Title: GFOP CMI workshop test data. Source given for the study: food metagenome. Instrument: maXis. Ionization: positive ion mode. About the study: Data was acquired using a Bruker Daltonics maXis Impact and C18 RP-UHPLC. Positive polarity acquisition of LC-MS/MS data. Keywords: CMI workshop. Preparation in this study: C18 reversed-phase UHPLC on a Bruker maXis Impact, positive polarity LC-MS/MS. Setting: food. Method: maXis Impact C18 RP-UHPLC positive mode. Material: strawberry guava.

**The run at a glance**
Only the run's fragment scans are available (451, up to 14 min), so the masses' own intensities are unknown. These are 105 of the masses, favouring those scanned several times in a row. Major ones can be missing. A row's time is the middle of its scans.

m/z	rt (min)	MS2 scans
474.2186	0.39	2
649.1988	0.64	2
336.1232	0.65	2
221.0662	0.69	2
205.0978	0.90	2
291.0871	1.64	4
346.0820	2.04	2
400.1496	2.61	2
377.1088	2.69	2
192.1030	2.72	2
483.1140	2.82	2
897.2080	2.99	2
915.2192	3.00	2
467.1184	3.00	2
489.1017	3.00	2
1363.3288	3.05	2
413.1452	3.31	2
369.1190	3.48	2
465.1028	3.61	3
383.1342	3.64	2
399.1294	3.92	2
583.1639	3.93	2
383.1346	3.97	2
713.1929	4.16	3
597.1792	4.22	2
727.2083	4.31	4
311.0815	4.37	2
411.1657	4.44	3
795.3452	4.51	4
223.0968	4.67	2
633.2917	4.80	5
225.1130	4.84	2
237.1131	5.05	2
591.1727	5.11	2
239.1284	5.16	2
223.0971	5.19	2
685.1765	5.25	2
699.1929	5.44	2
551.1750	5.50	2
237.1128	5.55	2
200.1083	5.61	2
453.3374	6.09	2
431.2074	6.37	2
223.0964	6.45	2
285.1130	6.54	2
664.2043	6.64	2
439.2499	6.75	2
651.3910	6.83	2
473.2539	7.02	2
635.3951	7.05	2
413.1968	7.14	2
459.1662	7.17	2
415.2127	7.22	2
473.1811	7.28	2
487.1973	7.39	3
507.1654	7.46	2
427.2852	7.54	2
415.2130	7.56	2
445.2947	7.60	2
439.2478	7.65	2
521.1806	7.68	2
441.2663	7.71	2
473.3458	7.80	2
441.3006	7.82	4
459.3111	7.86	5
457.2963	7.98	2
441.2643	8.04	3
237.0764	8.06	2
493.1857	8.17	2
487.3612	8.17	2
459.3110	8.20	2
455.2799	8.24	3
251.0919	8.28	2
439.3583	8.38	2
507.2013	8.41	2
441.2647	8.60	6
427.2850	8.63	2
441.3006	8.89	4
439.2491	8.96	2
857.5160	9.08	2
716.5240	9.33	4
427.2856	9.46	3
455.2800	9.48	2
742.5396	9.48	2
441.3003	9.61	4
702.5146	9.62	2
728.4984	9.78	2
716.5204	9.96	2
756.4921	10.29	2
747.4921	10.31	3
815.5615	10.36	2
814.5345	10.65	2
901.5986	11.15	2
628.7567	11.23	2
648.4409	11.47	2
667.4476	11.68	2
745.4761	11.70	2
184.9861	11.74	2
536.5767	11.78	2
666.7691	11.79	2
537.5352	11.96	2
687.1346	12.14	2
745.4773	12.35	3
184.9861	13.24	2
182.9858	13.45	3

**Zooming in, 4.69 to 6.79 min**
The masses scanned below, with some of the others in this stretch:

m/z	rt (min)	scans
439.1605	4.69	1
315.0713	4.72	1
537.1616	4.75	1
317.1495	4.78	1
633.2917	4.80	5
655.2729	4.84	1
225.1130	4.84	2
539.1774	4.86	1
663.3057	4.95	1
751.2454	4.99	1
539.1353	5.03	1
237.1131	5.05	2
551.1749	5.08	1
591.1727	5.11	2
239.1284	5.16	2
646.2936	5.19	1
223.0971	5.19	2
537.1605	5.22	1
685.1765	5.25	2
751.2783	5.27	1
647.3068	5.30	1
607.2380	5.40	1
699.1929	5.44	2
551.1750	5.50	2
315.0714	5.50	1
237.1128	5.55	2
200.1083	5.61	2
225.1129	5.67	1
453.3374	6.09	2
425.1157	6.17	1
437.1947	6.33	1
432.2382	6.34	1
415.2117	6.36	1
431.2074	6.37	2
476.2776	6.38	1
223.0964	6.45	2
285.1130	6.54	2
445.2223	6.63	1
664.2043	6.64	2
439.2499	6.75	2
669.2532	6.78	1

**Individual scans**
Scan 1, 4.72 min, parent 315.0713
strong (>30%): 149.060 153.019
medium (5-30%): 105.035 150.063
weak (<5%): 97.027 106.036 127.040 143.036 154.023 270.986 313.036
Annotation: The ion is C13H15O9+.
Fragment ions:
153.019 = C7H5O4+
149.060 = C9H9O2+

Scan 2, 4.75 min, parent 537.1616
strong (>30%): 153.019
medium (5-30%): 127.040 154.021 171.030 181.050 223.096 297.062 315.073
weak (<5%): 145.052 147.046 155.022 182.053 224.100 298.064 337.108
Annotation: Likely formula C25H28O13 ([M+H]+, ion C25H29O13+).
Possible structures for C25H28O13 [M+H]+ (probability):
Cc1c(O)c2c(c(C)c1OC1OC(COC(=O)c3cc(O)c(O)c(O)c3)C(O)C(O)C1O)OC(C)CC2=O (in silico): 11%
none of these: 89%
Fragment ions:
297.062 = C13H13O8+
223.096 = C12H15O4+
181.050 = C9H9O4+
171.030 = C7H7O5+
153.019 = C7H5O4+
127.040 = C6H7O3+

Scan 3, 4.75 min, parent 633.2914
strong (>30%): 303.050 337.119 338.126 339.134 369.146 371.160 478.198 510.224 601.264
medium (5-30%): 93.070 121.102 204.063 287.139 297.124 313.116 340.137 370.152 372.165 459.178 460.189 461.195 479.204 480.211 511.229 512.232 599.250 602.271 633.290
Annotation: [M+H]+ of C34H40N4O8; best candidate, uncertain: C=CC1=C(C)C(Cc2[nH]c(C3c4[nH]c(CC5NC(=O)C(C)=C5CCO)c(C)c4C(=O)C3C(=O)OC)c(CCC(=O)O)c2C)NC1=O.
Possible structures for C34H40N4O8 [M+H]+ (probability):
C=CC1=C(C)C(Cc2[nH]c(C3c4[nH]c(CC5NC(=O)C(C)=C5CCO)c(C)c4C(=O)C3C(=O)OC)c(CCC(=O)O)c2C)NC1=O: 64%
none of these: 36%
Fragment ions:
633.290 = C34H41N4O8+ precursor
599.250 = C33H35N4O7+
510.224 = C27H32N3O7+
478.198 = C26H28N3O6+
460.189 = C26H26N3O5+
459.178 = C23H27N2O8+
371.160 = C20H23N2O5+
370.152 = C20H22N2O5+•
369.146 = C20H21N2O5+
339.134 = C19H19N2O4+
338.126 = C16H20NO7+
337.119 = C19H17N2O4+
313.116 = C14H19NO7+•
303.050 = C15H11O7+
297.124 = C17H17N2O3+
287.139 = C16H19N2O3+
121.102 = C9H13+
93.070 = C7H9+

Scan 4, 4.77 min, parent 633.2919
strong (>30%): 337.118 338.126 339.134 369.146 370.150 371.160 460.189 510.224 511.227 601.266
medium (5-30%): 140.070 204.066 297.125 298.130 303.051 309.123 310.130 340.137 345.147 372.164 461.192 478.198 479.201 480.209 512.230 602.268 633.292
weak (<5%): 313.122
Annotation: [M+H]+ of C34H40N4O8; best candidate, uncertain: C=CC1=C(C)C(Cc2[nH]c(C3c4[nH]c(CC5NC(=O)C(C)=C5CCO)c(C)c4C(=O)C3C(=O)OC)c(CCC(=O)O)c2C)NC1=O.
Possible structures for C34H40N4O8 [M+H]+ (probability):
C=CC1=C(C)C(Cc2[nH]c(C3c4[nH]c(CC5NC(=O)C(C)=C5CCO)c(C)c4C(=O)C3C(=O)OC)c(CCC(=O)O)c2C)NC1=O: 64%
none of these: 36%
Fragment ions:
633.292 = C34H41N4O8+ precursor
601.266 = C33H37N4O7+ (CH4O lost)
510.224 = C27H32N3O7+
478.198 = C26H28N3O6+
460.189 = C26H26N3O5+
371.160 = C20H23N2O5+
370.150 = C17H24NO8+
369.146 = C20H21N2O5+
339.134 = C19H19N2O4+
338.126 = C16H20NO7+
337.118 = C19H17N2O4+
310.130 = C15H20NO6+
309.123 = C18H17N2O3+
303.051 = C15H11O7+
297.125 = C17H17N2O3+
204.066 = C11H10NO3+

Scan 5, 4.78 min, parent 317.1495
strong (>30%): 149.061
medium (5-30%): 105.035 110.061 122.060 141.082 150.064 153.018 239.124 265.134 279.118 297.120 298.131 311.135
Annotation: Candidate ion formulas, none certain: C17H21N2O4+, score 0.18. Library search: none.

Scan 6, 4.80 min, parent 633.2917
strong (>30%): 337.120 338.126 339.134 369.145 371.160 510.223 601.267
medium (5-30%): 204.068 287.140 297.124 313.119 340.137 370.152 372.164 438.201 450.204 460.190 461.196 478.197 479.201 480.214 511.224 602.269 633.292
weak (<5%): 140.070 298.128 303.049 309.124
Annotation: [M+H]+ of C34H40N4O8; best candidate, uncertain: C=CC1=C(C)C(Cc2[nH]c(C3c4[nH]c(CC5NC(=O)C(C)=C5CCO)c(C)c4C(=O)C3C(=O)OC)c(CCC(=O)O)c2C)NC1=O. Class: Tetrapyrroles and derivatives.
Possible structures for C34H40N4O8 [M+H]+ (probability):
C=CC1=C(C)C(Cc2[nH]c(C3c4[nH]c(CC5NC(=O)C(C)=C5CCO)c(C)c4C(=O)C3C(=O)OC)c(CCC(=O)O)c2C)NC1=O: 66%
none of these: 34%
Fragment ions:
633.292 = C34H41N4O8+ precursor
601.267 = C33H37N4O7+ (CH4O lost)
510.223 = C27H32N3O7+
480.214 = C26H30N3O6+
478.197 = C26H28N3O6+
450.204 = C25H28N3O5+
371.160 = C20H23N2O5+
370.152 = C20H22N2O5+•
369.145 = C20H21N2O5+
339.134 = C19H19N2O4+
338.126 = C19H18N2O4+•
337.120 = C19H17N2O4+
313.119 = C17H17N2O4+
297.124 = C17H17N2O3+
287.140 = C16H19N2O3+

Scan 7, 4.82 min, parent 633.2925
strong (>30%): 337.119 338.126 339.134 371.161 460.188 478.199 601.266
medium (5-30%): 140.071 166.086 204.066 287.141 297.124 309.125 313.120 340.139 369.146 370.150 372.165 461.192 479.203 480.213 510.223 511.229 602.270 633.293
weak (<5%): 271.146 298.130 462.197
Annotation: [M+H]+ of C34H40N4O8; best candidate, uncertain: C=CC1=C(C)C(Cc2[nH]c(C3c4[nH]c(CC5NC(=O)C(C)=C5CCO)c(C)c4C(=O)C3C(=O)OC)c(CCC(=O)O)c2C)NC1=O.
Possible structures for C34H40N4O8 [M+H]+ (probability):
C=CC1=C(C)C(Cc2[nH]c(C3c4[nH]c(CC5NC(=O)C(C)=C5CCO)c(C)c4C(=O)C3C(=O)OC)c(CCC(=O)O)c2C)NC1=O: 66%
none of these: 34%
Fragment ions:
633.293 = C34H41N4O8+ precursor
601.266 = C33H37N4O7+ (CH4O lost)
510.223 = C27H32N3O7+
480.213 = C26H30N3O6+
478.199 = C26H28N3O6+
460.188 = C26H26N3O5+
371.161 = C20H23N2O5+
369.146 = C20H21N2O5+
339.134 = C19H19N2O4+
338.126 = C19H18N2O4+•
337.119 = C19H17N2O4+
313.120 = C17H17N2O4+
309.125 = C18H17N2O3+
297.124 = C17H17N2O3+
271.146 = C16H19N2O2+
204.066 = C11H10NO3+
166.086 = C9H12NO2+
140.071 = C7H10NO2+

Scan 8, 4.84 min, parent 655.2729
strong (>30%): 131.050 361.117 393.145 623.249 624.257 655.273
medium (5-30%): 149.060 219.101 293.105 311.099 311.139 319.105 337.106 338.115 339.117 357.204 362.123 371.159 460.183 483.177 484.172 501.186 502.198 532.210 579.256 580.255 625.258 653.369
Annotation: Comes out with scan 3, and the two masses fit one molecule, C34H40N4O8, as [M+H]+ there and [M+Na]+ here. [M+Na]+ of C34H40N4O8; best candidate, uncertain: C=CC1=C(C)C(Cc2[nH]c(C3c4[nH]c(CC5NC(=O)C(C)=C5CCO)c(C)c4C(=O)C3C(=O)OC)c(CCC(=O)O)c2C)NC1=O.
Possible structures for C34H40N4O8 [M+Na]+ (probability):
C=CC1=C(C)C(Cc2[nH]c(C3c4[nH]c(CC5NC(=O)C(C)=C5CCO)c(C)c4C(=O)C3C(=O)OC)c(CCC(=O)O)c2C)NC1=O: 68%
none of these: 32%
Fragment ions:
655.273 = C34H40N4NaO8+ precursor
624.257 = C33H37N4NaO7+•
623.249 = C33H36N4NaO7+ (CH4O lost)
501.186 = C26H28N3NaO6+•
393.145 = C22H21N2O5+
371.159 = C18H24N2NaO5+
311.099 = C12H15N4O6+
149.060 = C9H9O2+
131.050 = C9H7O+

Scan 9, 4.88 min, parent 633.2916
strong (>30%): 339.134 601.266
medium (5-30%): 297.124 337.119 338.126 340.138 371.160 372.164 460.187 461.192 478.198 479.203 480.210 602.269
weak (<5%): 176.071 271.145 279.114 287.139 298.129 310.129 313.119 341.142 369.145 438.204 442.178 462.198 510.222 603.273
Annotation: [M+H]+ of C34H40N4O8; best candidate, uncertain: C=CC1=C(C)C(Cc2[nH]c(C3c4[nH]c(CC5NC(=O)C(C)=C5CCO)c(C)c4C(=O)C3C(=O)OC)c(CCC(=O)O)c2C)NC1=O.
Possible structures for C34H40N4O8 [M+H]+ (probability):
C=CC1=C(C)C(Cc2[nH]c(C3c4[nH]c(CC5NC(=O)C(C)=C5CCO)c(C)c4C(=O)C3C(=O)OC)c(CCC(=O)O)c2C)NC1=O: 65%
none of these: 35%
Fragment ions:
601.266 = C33H37N4O7+ (CH4O lost)
478.198 = C26H28N3O6+
460.187 = C26H26N3O5+
371.160 = C20H23N2O5+
339.134 = C19H19N2O4+
338.126 = C16H20NO7+
337.119 = C19H17N2O4+
297.124 = C17H17N2O3+
176.071 = C10H10NO2+

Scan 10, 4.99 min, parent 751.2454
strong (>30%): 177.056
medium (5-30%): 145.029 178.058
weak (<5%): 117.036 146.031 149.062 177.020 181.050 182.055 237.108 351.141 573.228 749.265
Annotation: Best ion formula, uncertain: C35H43O18+.
Fragment ions:
181.050 = C9H9O4+
177.056 = C10H9O3+
145.029 = C9H5O2+

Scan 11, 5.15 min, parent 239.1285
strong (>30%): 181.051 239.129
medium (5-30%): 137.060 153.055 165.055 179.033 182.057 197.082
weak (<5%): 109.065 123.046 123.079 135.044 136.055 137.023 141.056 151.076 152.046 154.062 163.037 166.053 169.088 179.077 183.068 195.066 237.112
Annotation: Likely formula C13H18O4 ([M+H]+, ion C13H19O4+).
Possible structures for C13H18O4 [M+H]+ (probability):
COc1cc(O)c(CCC(C)C)c(O)c1C=O (in silico): 7%
COc1cc(O)c(C=O)c(O)c1CCC(C)C (in silico): 3%
none of these: 90%
Fragment ions:
239.129 = C13H19O4+ precursor
197.082 = C10H13O4+ (C3H6 lost)
195.066 = C10H11O4+ (C3H8 lost)
181.051 = C9H9O4+ (C4H10 lost)
165.055 = C9H9O3+ (C4H10O lost)
153.055 = C8H9O3+ (C5H10O lost)
137.060 = C8H9O2+
109.065 = C7H9O+

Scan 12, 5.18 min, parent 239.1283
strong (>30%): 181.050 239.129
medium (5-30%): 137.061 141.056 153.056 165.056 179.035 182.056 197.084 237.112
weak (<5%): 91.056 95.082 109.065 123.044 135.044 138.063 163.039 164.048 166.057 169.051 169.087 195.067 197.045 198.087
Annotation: Likely formula C13H18O4 ([M+H]+, ion C13H19O4+).
Possible structures for C13H18O4 [M+H]+ (probability):
COc1cc(O)c(CCC(C)C)c(O)c1C=O (in silico): 7%
COc1cc(O)c(C=O)c(O)c1CCC(C)C (in silico): 3%
none of these: 90%
Fragment ions:
239.129 = C13H19O4+ precursor
181.050 = C9H9O4+ (C4H10 lost)
141.056 = C7H9O3+ (C6H10O lost)
137.061 = C8H9O2+
135.044 = C8H7O2+
123.044 = C7H7O2+
109.065 = C7H9O+

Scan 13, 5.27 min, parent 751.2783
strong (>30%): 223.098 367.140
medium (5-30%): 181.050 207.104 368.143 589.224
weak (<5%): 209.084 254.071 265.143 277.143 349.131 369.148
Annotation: Formula: undetermined. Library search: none.

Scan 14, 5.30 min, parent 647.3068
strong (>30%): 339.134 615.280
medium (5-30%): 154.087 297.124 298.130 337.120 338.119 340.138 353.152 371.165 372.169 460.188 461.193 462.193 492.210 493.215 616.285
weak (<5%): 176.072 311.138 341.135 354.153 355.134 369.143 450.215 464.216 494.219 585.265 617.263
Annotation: Best ion formula, uncertain: C35H43N4O8+.
Fragment ions:
617.263 = C33H37N4O8+ (C2H6 lost)
494.219 = C28H32NO7+
461.193 = C23H29N2O8+
460.188 = C26H26N3O5+
371.165 = C25H23O3+
353.152 = C20H21N2O4+
341.135 = C15H21N2O7+
339.134 = C19H19N2O4+
338.119 = C23H16NO2+
337.120 = C19H17N2O4+
298.130 = C14H20NO6+
297.124 = C17H17N2O3+
176.072 = C10H10NO2+
154.087 = C8H12NO2+

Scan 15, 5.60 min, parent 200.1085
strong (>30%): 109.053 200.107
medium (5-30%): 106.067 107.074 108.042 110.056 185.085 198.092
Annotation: Likely formula C13H13NO ([M+H]+, ion C13H14NO+). Class: Benzene and substituted derivatives. A better scan would help confirm this.
Fragment ions:
200.107 = C13H14NO+ precursor
109.053 = C6H7NO+•
107.074 = C7H9N+•

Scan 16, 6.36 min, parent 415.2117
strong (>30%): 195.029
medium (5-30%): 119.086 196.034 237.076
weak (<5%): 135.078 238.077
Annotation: Likely formula C24H30O6 ([M+H]+, ion C24H31O6+).
Possible structures for C24H30O6 [M+H]+ (probability):
CC(=O)Oc1c(OCC=C(C)CCC=C(C)C)c2c(OC(C)C)cccc2oc1=O: 12%
CC(=O)Oc1c(OC(C)C)c2ccc(OCC=C(C)CCC=C(C)C)cc2oc1=O: 5%
CC(=O)Oc1c(OCC=C(C)CCC=C(C)C)c2cccc(OC(C)C)c2oc1=O: 5%
CC(=O)Oc1c(OCC=C(C)CCC=C(C)C)c2ccc(OC(C)C)cc2oc1=O: 5%
none of these: 73%
Fragment ions:
237.076 = C12H13O5+
195.029 = C9H7O5+
119.086 = C9H11+

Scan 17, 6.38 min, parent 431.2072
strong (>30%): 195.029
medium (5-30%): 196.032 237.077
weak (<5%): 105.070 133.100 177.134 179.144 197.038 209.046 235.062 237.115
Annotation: Likely formula C24H30O7 ([M+H]+, ion C24H31O7+).
Fragment ions:
195.029 = C9H7O5+

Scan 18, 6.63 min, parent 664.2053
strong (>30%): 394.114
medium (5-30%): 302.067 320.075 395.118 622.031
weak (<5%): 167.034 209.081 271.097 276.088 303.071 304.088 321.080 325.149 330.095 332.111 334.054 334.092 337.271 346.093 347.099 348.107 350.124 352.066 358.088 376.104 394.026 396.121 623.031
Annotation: Candidate ion formulas, none certain: C34H34NO13+, score 0.24. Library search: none.

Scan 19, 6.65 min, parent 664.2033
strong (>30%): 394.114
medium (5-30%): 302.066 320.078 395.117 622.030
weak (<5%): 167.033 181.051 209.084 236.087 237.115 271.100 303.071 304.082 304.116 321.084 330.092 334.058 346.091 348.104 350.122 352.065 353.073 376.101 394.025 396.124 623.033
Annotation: Candidate ion formulas, none certain: C34H34NO13+, score 0.32. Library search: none.

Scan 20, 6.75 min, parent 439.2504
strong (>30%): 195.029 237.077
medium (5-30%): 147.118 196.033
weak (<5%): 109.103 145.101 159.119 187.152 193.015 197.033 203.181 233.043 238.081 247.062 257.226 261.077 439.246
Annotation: Best ion formula, uncertain: C27H35O5+.
Fragment ions:
439.246 = C27H35O5+ precursor
237.077 = C12H13O5+
195.029 = C9H7O5+
147.118 = C11H15+

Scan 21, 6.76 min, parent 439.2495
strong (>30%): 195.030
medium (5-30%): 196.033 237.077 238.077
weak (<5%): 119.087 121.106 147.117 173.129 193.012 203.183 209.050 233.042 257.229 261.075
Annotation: Best ion formula, uncertain: C27H35O5+.
Fragment ions:
237.077 = C12H13O5+
195.030 = C9H7O5+
147.117 = C11H15+

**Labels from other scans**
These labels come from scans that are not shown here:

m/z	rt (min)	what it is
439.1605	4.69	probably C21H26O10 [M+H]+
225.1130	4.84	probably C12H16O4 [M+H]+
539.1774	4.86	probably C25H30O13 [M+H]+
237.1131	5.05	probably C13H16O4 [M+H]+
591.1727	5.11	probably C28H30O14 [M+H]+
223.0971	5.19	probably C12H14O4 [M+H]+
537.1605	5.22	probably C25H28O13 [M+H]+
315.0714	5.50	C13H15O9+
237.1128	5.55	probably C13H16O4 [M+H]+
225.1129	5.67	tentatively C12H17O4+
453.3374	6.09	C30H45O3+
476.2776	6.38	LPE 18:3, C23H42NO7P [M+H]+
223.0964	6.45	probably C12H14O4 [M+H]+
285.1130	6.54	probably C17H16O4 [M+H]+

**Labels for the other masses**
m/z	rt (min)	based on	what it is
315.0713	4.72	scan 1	C13H15O9+
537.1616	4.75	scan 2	probably C25H28O13 [M+H]+
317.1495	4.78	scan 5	unassigned
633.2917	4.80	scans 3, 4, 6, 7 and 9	tentatively C=CC1=C(C)C(Cc2[nH]c(C3c4[nH]c(CC5NC(=O)C(C)=C5CCO)c(C)c4C(=O)C3C(=O)OC)c(CCC(=O)O)c2C)NC1=O, C34H40N4O8 [M+H]+
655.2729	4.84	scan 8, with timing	probably [M+Na]+ of the molecule that gives 633.2917 (C34H40N4O8)
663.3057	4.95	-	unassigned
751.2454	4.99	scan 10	tentatively C35H43O18+
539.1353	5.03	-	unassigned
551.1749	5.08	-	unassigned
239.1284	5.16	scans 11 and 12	probably C13H18O4 [M+H]+
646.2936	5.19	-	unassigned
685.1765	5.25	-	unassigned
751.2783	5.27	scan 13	unassigned
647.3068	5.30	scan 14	tentatively C35H43N4O8+
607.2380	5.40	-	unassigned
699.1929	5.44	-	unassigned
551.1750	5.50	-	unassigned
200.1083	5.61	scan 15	probably C13H13NO [M+H]+
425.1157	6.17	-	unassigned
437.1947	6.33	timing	probably [M+Na]+ of the molecule that gives 415.2117 (C24H30O6)
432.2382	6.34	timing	probably [M+NH4]+ of the molecule that gives 415.2117 (C24H30O6)
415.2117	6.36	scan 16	probably C24H30O6 [M+H]+
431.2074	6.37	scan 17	probably C24H30O7 [M+H]+
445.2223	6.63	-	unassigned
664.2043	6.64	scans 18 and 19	unassigned
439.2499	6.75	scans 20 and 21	tentatively C27H35O5+
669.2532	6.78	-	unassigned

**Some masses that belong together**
- At 4.80 min, 2 masses probably come from one molecule, tentatively C=CC1=C(C)C(Cc2[nH]c(C3c4[nH]c(CC5NC(=O)C(C)=C5CCO)c(C)c4C(=O)C3C(=O)OC)c(CCC(=O)O)c2C)NC1=O (C34H40N4O8): 633.2917 [M+H]+ and 655.2729 [M+Na]+.
- At 6.36 min, 3 masses probably come from one molecule, C24H30O6: 415.2117 [M+H]+, 437.1947 [M+Na]+ and 432.2382 [M+NH4]+.